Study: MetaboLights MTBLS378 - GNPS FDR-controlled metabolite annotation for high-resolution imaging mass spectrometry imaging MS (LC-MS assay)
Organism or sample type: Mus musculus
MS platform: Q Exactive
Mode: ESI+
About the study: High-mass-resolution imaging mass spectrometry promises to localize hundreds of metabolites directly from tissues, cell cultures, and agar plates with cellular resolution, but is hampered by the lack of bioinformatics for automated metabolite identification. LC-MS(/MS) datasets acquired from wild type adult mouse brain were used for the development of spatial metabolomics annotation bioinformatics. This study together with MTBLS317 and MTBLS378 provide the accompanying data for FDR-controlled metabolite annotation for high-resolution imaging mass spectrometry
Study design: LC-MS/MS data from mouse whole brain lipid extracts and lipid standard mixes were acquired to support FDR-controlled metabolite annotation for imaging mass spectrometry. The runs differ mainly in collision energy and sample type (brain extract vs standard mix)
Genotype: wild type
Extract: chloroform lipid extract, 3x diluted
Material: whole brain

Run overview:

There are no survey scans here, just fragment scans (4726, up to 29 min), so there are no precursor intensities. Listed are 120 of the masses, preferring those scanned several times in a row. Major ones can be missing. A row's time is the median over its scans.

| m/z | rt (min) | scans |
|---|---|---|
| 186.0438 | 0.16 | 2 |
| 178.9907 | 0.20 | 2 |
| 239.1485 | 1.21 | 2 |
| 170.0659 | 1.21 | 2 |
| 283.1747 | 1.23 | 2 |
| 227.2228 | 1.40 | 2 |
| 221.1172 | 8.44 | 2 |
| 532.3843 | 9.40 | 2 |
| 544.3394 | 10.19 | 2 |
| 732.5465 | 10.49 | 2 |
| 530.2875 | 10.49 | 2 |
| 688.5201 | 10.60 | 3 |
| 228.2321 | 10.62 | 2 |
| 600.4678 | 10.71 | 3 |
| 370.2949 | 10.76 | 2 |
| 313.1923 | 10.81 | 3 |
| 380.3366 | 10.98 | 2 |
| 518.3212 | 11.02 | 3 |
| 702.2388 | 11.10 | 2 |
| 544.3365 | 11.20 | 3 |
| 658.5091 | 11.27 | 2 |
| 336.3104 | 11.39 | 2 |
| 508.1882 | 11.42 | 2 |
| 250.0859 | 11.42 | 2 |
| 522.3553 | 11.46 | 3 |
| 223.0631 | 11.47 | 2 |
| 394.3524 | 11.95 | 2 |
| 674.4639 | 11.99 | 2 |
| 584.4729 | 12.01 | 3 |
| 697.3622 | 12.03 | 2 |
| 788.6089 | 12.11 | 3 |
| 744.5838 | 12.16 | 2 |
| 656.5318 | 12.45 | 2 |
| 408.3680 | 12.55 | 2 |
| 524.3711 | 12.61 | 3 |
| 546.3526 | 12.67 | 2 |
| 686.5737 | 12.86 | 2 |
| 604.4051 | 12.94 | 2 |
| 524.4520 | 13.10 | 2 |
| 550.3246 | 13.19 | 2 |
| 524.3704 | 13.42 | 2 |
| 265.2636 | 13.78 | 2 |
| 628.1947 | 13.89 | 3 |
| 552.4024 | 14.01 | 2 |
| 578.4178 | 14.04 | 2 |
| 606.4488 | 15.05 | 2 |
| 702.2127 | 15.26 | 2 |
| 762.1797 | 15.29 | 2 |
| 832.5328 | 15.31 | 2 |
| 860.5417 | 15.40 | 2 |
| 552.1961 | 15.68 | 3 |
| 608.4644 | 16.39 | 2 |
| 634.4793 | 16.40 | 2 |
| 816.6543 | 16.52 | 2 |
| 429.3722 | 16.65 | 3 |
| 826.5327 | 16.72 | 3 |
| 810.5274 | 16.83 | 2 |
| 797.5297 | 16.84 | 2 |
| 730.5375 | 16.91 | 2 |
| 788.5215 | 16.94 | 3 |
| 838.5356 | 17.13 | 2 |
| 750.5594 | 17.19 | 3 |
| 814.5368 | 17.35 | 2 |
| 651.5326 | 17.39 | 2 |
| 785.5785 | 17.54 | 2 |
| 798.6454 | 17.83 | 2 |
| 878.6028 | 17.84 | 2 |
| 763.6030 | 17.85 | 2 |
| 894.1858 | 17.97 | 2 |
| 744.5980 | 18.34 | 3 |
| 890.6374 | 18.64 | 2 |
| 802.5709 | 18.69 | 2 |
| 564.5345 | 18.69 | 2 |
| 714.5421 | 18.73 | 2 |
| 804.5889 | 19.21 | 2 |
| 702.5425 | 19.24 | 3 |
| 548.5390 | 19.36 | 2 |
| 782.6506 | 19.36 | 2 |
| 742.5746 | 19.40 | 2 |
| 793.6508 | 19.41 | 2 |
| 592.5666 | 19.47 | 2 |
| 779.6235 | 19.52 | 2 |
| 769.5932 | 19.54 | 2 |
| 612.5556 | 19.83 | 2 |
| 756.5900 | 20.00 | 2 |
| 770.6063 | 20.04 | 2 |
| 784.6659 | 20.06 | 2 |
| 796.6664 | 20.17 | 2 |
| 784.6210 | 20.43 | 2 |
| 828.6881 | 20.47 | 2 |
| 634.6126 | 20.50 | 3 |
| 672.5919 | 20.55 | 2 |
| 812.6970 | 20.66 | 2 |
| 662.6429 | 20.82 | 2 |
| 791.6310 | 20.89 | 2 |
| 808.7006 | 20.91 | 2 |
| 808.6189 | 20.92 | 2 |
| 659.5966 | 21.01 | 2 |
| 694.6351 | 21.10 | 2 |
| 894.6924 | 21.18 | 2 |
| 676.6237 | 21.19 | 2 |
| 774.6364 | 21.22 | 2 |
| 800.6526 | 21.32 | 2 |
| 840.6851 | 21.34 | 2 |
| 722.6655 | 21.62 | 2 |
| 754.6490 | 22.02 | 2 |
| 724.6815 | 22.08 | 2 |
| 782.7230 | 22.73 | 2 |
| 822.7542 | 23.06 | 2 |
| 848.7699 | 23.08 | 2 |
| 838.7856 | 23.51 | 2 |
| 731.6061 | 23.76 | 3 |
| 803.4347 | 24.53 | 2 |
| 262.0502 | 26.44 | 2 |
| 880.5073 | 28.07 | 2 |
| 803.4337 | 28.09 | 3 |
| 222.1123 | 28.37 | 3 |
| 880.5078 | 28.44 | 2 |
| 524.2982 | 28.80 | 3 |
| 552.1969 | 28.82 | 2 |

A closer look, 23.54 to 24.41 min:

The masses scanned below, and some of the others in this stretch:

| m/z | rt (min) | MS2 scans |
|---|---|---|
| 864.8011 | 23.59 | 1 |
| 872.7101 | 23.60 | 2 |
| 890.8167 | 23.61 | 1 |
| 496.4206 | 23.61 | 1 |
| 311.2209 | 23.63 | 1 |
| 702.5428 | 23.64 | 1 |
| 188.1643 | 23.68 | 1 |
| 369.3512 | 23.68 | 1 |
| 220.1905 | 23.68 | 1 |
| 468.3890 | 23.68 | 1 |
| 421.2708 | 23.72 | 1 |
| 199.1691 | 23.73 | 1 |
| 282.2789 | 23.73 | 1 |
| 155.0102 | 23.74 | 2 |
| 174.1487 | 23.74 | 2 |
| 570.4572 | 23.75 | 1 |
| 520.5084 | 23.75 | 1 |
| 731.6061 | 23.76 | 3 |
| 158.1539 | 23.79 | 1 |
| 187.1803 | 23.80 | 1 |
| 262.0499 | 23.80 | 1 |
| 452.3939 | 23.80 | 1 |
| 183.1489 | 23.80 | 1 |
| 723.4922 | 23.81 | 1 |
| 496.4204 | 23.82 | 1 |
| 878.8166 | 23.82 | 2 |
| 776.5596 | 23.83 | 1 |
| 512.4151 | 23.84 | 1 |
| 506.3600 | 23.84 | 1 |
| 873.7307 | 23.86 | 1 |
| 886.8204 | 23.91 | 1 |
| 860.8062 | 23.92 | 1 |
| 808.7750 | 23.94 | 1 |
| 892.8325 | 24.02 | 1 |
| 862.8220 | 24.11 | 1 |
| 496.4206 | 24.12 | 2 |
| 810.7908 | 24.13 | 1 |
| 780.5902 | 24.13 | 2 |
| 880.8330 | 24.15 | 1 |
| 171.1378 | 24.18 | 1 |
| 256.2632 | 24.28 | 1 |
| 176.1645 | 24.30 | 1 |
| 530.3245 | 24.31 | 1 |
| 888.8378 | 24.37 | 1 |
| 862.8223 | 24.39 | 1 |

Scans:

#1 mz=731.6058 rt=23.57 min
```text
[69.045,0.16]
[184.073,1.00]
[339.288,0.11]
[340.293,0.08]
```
Peaks explained: 339.288 C21H39O3+, 69.045 C3H5N2+. SM 36:1;O2, C41H83N2O6P, [M+H]+; sphingomyelin by its class-specific fragments. Only the total of carbons and double bonds is known.

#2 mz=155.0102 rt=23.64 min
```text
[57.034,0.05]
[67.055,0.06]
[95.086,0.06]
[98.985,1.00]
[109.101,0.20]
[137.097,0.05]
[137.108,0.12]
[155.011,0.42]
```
Assigned ions: 98.985 H4O4P+, 57.034 C3H5O+. Composition C3H8O5P+; not identified further.

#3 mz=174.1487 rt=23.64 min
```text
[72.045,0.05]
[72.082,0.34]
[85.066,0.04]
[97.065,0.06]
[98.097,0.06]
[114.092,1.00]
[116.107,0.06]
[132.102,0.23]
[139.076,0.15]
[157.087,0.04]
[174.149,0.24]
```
Assigned product ions: 132.102 C6H14NO2+, 114.092 C6H12NO+, 98.097 C6H12N+, 72.082 C4H10N+. Ion C9H20NO2+, likely [M+H]+ of C9H19NO2; structure open.
Possible structures for C9H19NO2 [M+H]+ (probability):
- CC(=O)CC(C)NC(C)(C)CO (in silico) (0.14)
- other (0.86)

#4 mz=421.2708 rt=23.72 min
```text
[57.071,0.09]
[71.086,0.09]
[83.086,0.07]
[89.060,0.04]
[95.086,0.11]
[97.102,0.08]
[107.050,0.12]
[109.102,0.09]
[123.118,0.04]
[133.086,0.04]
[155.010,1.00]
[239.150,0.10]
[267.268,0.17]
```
Fragments: 267.268 C18H35O+, 155.010 C3H8O5P+, 109.102 C8H13+, 107.050 C7H7O+, 95.086 C7H11+, 71.086 C5H11+. Tentative composition C21H42O6P+.
Possible structures for C21H41O6P [M+H]+ (probability):
- CPA(18:0/0:0), CCCCCCCCCCCCCCCCCC(=O)OCC1COP(=O)(O)O1 (0.23)
- other (0.77)

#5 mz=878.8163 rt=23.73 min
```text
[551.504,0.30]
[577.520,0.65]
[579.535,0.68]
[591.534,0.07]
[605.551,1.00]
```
Assigned ions: 605.551 C39H73O4+, 579.535 C37H71O4+. Level 3: TG 52:1 | C55H104O6 | [M+NH4]+. Sum composition; the individual chains are not resolved.

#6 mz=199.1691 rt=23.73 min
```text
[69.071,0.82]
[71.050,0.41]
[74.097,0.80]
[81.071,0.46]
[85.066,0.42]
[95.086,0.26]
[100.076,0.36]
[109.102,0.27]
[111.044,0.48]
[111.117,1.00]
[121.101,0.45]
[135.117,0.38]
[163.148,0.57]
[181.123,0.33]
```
Fragment formulas: 163.148 C12H19+, 121.101 C9H13+, 111.117 C8H15+, 85.066 C5H9O+, 81.071 C6H9+, 69.071 C5H9+. Ion C12H23O2+, likely [M+H]+ of C12H22O2; structure open.
Possible structures for C12H22O2 [M+H]+ (probability):
- oct-7-enyl butanoate, C=CCCCCCCOC(=O)CCC (0.17)
- oct-7-enyl 2-methylpropanoate, C=CCCCCCCOC(=O)C(C)C (0.04)
- other (0.79)

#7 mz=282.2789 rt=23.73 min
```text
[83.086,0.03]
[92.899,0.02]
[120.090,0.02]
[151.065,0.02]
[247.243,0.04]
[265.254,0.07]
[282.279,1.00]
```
Neutral losses: H2O + NH3 to 247.243. Peaks explained: 247.243 C18H31+, 83.086 C6H11+. Composition C18H36NO+; not identified further. Possibly formed in the source.

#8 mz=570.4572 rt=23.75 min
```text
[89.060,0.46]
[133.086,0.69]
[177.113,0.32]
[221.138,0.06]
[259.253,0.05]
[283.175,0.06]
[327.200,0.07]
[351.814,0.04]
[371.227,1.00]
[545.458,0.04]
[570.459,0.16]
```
Fragment formulas: 371.227 C16H35O9+, 327.200 C14H31O8+, 221.138 C10H21O5+, 177.113 C8H17O4+, 133.086 C6H13O3+, 89.060 C4H9O2+. Ion C29H64NO9+, likely [M+NH4]+ of C29H60O9; structure open.
Possible structures for C29H60O9 [M+NH4]+ (probability):
- CCCCCCCCCCCC(C)OCCOCCOCCOCCOCCOCCOCCOCCO (0.23)
- CCCCCCCCCCCCCOCCOCCOCCOCCOCCOCCOCCOCCO (0.06)
- CCCCCCC(CCCCCC)OCCOCCOCCOCCOCCOCCOCCOCCO (in silico) (0.03)
- other (0.68)

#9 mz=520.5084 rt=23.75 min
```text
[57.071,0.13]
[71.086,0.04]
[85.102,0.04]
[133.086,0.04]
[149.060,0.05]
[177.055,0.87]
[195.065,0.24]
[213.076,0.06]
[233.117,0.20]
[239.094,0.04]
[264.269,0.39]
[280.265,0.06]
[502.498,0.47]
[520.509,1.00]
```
Peaks explained: 502.498 C34H64NO+, 280.265 C18H34NO+, 264.269 C18H34N+, 85.102 C6H13+, 71.086 C5H11+, 57.071 C4H9+. Level 3: Cer 18:1;O2/16:0 | C34H67NO3 | [M+H-H2O]+. Double-bond positions are not determined.

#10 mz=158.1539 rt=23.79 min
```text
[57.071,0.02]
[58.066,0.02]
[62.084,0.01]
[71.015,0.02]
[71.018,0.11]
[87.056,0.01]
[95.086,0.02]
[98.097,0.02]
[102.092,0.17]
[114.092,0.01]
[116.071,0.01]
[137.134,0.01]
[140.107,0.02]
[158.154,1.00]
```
Neutral losses: C4H8 to 102.092. Assigned ions: 102.092 C5H12NO+, 95.086 C7H11+, 57.071 C4H9+. Ion C9H20NO+, likely [M+H]+ of C9H19NO; structure open.

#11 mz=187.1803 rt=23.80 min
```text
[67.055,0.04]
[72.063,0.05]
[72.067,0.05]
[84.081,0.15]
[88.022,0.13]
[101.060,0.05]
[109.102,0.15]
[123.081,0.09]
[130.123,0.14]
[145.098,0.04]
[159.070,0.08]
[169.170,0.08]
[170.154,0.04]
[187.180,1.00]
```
Neutral losses: NH3 to 170.154, H2O to 169.170. Assigned ions: 109.102 C8H13+, 84.081 C5H10N+. Ion C10H23N2O+, likely [M+H]+ of C10H22N2O; structure open.

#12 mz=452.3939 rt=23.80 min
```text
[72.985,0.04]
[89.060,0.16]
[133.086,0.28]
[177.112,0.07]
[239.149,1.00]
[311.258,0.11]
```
Tentatively CCCCCCCCCCCCCCOCCOCCOCCOCCOCCO or a related isomer (C24H50O6, [M+NH4]+).
Possible structures for C24H50O6 [M+NH4]+ (probability):
- CCCCCCCCCCCCCCOCCOCCOCCOCCOCCO (0.42)
- other (0.58)

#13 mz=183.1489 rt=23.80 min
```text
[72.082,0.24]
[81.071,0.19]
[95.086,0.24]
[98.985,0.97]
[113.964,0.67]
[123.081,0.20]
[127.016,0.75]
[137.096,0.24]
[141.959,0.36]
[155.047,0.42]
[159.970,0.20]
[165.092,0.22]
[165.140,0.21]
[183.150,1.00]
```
Neutral losses: H2O to 165.140. Tentative composition C10H19N2O+. The call may need more than this one scan. Some main peaks are unassigned, so the spectrum may be mixed.

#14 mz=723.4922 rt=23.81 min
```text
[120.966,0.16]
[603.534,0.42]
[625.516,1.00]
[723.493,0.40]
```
Fragments: 625.516 C39H70NaO4+, 603.534 C37H72NaO4+. Ion C39H73NaO8P+, likely [M+Na]+ of C39H73O8P; structure open.

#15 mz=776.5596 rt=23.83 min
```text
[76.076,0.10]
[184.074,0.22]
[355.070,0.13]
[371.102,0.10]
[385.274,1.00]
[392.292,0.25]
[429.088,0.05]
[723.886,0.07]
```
Fragments: 392.292 C20H43NO4P+, 385.274 C25H37O3+, 76.076 C3H10NO+. Composition C45H79NO7P+; not identified further. Likely class: Glycerophospholipids.

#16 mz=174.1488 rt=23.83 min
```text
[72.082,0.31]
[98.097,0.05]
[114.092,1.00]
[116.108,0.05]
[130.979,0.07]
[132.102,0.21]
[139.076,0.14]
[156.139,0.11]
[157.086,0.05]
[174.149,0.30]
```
Assigned product ions: 132.102 C6H14NO2+, 114.092 C6H12NO+, 72.082 C4H10N+. Ion C9H20NO2+, likely [M+H]+ of C9H19NO2; structure open.
Possible structures for C9H19NO2 [M+H]+ (probability):
- CC(=O)CC(C)NC(C)(C)CO (in silico) (0.14)
- other (0.86)

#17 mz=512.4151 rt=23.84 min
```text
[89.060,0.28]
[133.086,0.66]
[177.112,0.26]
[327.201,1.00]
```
Fragment formulas: 327.201 C14H31O8+, 133.086 C6H13O3+. Ion C26H58NO8+, likely [M+NH4]+ of C26H54O8; structure open.

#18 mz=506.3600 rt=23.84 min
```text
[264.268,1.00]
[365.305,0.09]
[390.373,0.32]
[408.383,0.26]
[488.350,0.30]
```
Assigned product ions: 488.350 C26H51NO5P+, 408.383 C26H50NO2+, 365.305 C23H41O3+, 264.268 C18H34N+. Lipid CerP 26:1;O2 (C26H52NO6P, [M+H]+); chains and positions are not fixed.

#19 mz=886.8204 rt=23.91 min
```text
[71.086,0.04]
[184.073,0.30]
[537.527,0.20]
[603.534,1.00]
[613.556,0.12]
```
Fragment formulas: 613.556 C41H73O3+, 603.534 C39H71O4+. Tentative composition C57H108NO5+.

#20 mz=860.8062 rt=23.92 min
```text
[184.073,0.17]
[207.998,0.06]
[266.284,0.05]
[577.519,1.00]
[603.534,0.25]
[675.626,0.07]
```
Fragments: 603.534 C39H71O4+, 577.519 C37H69O4+. Tentative composition C55H106NO5+.

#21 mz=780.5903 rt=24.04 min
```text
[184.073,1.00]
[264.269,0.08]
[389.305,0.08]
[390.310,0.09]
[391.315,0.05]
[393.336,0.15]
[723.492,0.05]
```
Fragments: 393.336 C25H45O3+, 389.305 C25H41O3+. Tentative composition C45H83NO7P+.

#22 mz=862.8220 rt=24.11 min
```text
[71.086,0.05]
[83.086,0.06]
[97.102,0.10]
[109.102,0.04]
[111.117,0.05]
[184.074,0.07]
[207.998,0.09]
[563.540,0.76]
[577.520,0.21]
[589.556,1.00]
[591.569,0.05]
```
Peaks explained: 589.556 C39H73O3+, 563.540 C37H71O3+. Ion C55H108NO5+, likely [M+NH4]+ of C55H104O5; structure open.

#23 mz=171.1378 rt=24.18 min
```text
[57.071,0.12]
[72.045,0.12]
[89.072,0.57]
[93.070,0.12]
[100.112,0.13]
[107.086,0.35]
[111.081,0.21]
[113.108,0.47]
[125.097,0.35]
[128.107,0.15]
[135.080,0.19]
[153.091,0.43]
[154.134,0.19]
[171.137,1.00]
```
Neutral losses: C2H6O to 125.097. Low-mass fragments fit 154.134 C8H16N3+, 128.107 C7H14NO+, 125.097 C8H13O+, 113.108 C6H13N2+, 111.081 C7H11O+.

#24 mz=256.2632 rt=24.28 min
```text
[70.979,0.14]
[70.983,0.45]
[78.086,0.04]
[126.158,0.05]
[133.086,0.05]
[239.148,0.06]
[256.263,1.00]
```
Tentative composition C16H34NO+.

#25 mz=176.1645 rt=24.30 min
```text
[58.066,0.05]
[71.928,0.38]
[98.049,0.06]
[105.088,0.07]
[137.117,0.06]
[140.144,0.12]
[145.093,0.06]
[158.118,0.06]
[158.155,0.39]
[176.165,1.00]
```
Neutral losses: H2O to 158.155, 2 H2O to 140.144. Fragments: 158.155 C9H20NO+, 140.144 C9H18N+, 58.066 C3H8N+. Ion C9H22NO2+, likely [M+H]+ of C9H21NO2; structure open.

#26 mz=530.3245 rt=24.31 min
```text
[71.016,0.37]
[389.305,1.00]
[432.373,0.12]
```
Composition C27H49NO7P+; not identified further. Likely class: Glycerophospholipids.

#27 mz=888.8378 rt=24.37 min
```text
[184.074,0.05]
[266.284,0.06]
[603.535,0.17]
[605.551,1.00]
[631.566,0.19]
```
Fragments: 631.566 C41H75O4+, 605.551 C39H73O4+, 603.535 C39H71O4+. Ion C57H110NO5+, likely [M+NH4]+ of C57H106O5; structure open.

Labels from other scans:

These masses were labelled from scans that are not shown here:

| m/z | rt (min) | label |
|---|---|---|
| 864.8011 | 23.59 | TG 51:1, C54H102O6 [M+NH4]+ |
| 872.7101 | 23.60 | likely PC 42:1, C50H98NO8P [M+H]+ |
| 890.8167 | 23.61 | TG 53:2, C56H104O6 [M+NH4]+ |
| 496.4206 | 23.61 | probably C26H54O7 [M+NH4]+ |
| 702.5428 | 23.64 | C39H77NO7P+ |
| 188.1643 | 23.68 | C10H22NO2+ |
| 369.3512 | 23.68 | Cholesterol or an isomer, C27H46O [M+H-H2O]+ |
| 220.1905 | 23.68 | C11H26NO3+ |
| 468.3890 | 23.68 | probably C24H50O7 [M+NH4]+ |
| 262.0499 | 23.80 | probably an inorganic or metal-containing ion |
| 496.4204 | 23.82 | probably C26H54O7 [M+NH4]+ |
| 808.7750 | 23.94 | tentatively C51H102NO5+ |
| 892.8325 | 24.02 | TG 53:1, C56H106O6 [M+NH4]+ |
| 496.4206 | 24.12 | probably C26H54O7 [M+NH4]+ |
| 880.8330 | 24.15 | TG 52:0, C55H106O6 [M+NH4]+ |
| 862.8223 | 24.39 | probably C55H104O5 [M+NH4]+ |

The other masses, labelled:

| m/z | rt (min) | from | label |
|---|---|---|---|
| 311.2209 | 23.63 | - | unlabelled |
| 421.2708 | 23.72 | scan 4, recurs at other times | tentatively C21H42O6P+ (perhaps background, or a peak's tail) |
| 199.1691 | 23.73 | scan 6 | probably C12H22O2 [M+H]+ |
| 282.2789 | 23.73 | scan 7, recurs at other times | probably C18H36NO+ (perhaps background, or a peak's tail) |
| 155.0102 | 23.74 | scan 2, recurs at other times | C3H8O5P+ (perhaps background, or a peak's tail) |
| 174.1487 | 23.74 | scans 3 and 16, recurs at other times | probably C9H19NO2 [M+H]+ (perhaps background, or a peak's tail) |
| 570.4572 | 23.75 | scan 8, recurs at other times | probably C29H60O9 [M+NH4]+ (perhaps background, or a peak's tail) |
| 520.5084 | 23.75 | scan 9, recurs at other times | Cer 18:1;O2/16:0, C34H67NO3 [M+H-H2O]+ (perhaps background, or a peak's tail) |
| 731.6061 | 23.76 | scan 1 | SM 36:1;O2, C41H83N2O6P [M+H]+ |
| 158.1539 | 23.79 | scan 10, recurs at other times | probably C9H19NO [M+H]+ (perhaps background, or a peak's tail) |
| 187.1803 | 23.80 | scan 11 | probably C10H22N2O [M+H]+ |
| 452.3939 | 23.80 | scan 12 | tentatively CCCCCCCCCCCCCCOCCOCCOCCOCCOCCO or an isomer, C24H50O6 [M+NH4]+, usually a lab contaminant |
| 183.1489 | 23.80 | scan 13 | tentatively C10H19N2O+ (the spectrum may be mixed) |
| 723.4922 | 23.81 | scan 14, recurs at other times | probably C39H73O8P [M+Na]+ (perhaps background, or a peak's tail) |
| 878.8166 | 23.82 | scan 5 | TG 52:1, C55H104O6 [M+NH4]+ |
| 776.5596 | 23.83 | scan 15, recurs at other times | C45H79NO7P+ (perhaps background, or a peak's tail) |
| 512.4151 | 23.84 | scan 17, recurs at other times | probably C26H54O8 [M+NH4]+ (perhaps background, or a peak's tail) |
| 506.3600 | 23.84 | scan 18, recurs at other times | CerP 26:1;O2, C26H52NO6P [M+H]+ (perhaps background, or a peak's tail) |
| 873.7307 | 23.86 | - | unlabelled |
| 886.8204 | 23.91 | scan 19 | tentatively C57H108NO5+ |
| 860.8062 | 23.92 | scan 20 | tentatively C55H106NO5+ |
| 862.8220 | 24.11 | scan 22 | probably C55H104O5 [M+NH4]+ |
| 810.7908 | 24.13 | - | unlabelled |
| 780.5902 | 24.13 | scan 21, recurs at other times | tentatively C45H83NO7P+ (perhaps background, or a peak's tail) |
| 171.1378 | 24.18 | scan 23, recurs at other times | unlabelled (perhaps background, or a peak's tail) |
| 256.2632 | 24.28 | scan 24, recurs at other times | tentatively C16H34NO+ (perhaps background, or a peak's tail) |
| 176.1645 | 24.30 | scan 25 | probably C9H21NO2 [M+H]+ |
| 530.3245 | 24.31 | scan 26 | C27H49NO7P+ |
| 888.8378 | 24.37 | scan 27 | probably C57H106O5 [M+NH4]+ |